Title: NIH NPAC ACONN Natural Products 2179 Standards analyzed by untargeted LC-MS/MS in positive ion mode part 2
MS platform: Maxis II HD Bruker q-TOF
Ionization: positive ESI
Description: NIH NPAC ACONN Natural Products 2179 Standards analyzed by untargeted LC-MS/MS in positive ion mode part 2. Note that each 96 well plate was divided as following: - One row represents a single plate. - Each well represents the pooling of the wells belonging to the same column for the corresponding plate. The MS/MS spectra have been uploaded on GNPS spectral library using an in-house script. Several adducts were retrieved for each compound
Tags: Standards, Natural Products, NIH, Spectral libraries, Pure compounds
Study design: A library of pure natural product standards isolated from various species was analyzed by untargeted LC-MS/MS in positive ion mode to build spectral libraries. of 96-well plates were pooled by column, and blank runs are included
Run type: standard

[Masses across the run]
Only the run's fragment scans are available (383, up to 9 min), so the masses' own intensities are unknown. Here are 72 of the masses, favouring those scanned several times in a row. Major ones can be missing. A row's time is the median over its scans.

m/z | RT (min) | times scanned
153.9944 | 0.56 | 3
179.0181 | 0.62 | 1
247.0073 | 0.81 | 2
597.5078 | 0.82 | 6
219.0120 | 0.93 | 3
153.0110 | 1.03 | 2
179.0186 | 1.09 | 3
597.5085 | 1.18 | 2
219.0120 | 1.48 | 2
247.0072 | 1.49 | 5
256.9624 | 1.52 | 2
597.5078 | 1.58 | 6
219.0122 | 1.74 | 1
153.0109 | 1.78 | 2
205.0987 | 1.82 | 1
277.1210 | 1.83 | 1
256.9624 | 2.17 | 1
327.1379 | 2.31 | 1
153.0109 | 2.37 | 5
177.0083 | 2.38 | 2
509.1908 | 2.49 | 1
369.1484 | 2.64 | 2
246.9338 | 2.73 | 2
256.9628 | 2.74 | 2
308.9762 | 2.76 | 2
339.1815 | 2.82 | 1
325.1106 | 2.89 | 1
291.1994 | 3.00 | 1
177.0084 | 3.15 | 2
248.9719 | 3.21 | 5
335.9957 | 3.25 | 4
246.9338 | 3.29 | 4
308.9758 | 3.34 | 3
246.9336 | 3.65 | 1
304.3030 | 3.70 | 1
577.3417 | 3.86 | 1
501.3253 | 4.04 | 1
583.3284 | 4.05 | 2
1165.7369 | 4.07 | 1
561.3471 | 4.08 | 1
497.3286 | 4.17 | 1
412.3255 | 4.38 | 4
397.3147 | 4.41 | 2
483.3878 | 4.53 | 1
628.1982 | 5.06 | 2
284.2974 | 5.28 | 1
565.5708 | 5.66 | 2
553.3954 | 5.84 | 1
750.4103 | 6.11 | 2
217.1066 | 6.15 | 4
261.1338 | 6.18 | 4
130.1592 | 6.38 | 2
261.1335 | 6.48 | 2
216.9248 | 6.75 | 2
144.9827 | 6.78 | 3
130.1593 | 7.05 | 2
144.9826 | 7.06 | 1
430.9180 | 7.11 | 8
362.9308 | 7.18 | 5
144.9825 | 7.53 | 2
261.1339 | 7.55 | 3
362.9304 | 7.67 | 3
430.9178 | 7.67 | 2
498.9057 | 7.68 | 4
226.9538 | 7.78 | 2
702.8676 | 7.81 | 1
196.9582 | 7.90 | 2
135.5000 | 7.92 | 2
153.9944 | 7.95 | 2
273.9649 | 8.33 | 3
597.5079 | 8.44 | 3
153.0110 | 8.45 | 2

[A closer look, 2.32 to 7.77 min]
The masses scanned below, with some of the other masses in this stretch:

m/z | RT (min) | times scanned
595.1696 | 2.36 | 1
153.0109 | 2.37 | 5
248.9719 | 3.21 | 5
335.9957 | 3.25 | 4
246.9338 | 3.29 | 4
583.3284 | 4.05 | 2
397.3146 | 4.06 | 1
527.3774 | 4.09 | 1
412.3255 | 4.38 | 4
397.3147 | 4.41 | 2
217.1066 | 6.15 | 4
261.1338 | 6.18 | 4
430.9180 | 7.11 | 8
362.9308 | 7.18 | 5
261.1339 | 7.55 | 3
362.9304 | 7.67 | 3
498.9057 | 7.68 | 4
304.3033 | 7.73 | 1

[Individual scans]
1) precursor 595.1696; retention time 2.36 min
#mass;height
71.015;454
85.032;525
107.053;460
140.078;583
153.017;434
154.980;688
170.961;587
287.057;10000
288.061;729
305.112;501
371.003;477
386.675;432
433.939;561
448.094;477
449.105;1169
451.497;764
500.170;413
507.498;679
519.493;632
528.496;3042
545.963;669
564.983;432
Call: Composition C27H31O15+; not identified further. Class: Flavonoids.

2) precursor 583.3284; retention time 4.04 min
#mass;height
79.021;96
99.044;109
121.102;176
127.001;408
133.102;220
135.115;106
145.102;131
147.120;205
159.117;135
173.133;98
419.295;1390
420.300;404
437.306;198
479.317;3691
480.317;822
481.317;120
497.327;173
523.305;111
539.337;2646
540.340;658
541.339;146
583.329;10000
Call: [M+Na]+ of C32H48O8: CC(=O)OC1CC2C3(C)CCC(OC(=O)CC(=O)O)C(C)(C)C3CCC2(C)C2(C)CCC(C3(C)CCC(=O)O3)C12.
Chance of each structure for C32H48O8 [M+Na]+:
- CC(=O)OC1CC2C3(C)CCC(OC(=O)CC(=O)O)C(C)(C)C3CCC2(C)C2(C)CCC(C3(C)CCC(=O)O3)C12: 1.00
- something else: 0.00

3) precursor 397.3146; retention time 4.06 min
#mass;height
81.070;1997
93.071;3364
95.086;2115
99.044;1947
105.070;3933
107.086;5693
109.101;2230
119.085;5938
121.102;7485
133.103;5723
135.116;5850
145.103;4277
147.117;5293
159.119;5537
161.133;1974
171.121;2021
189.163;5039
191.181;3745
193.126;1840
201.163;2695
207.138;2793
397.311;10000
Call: Composition C27H41O2+; not identified further.

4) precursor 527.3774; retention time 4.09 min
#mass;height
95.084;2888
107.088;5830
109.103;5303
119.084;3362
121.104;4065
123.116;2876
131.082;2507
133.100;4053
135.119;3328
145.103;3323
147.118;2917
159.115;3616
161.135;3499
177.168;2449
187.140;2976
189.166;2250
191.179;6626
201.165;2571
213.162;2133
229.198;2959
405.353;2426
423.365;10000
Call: Composition C33H51O5+; not identified further.

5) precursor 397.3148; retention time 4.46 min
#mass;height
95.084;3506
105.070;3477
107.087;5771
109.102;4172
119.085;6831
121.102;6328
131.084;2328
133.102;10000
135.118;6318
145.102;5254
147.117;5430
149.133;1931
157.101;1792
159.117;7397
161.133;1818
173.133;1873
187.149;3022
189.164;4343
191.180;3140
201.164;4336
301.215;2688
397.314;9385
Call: Composition C27H41O2+; not identified further.

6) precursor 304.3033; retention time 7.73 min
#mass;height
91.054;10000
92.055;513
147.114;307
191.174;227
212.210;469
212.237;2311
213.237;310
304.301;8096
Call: [M]+ of C21H38N: Benzododecinium, CCCCCCCCCCCC[N+](C)(C)Cc1ccccc1, or an isomer much like it.
Chance of each structure for C21H38N [M]+:
- Benzododecinium, CCCCCCCCCCCC[N+](C)(C)Cc1ccccc1: 0.48
- something else: 0.52

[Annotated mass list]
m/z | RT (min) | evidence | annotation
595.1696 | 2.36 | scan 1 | C27H31O15+
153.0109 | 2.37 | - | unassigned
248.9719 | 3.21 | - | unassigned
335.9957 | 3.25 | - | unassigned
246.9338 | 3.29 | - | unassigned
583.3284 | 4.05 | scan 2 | CC(=O)OC1CC2C3(C)CCC(OC(=O)CC(=O)O)C(C)(C)C3CCC2(C)C2(C)CCC(C3(C)CCC(=O)O3)C12, C32H48O8 [M+Na]+
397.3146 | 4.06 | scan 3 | C27H41O2+
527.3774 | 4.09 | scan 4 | C33H51O5+
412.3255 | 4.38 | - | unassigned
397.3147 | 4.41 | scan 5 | C27H41O2+
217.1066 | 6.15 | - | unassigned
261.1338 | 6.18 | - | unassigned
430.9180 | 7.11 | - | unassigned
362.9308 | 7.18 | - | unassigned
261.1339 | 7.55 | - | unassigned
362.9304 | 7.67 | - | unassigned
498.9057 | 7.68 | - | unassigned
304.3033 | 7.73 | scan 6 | Benzododecinium or an isomer, C21H38N [M]+, usually a lab contaminant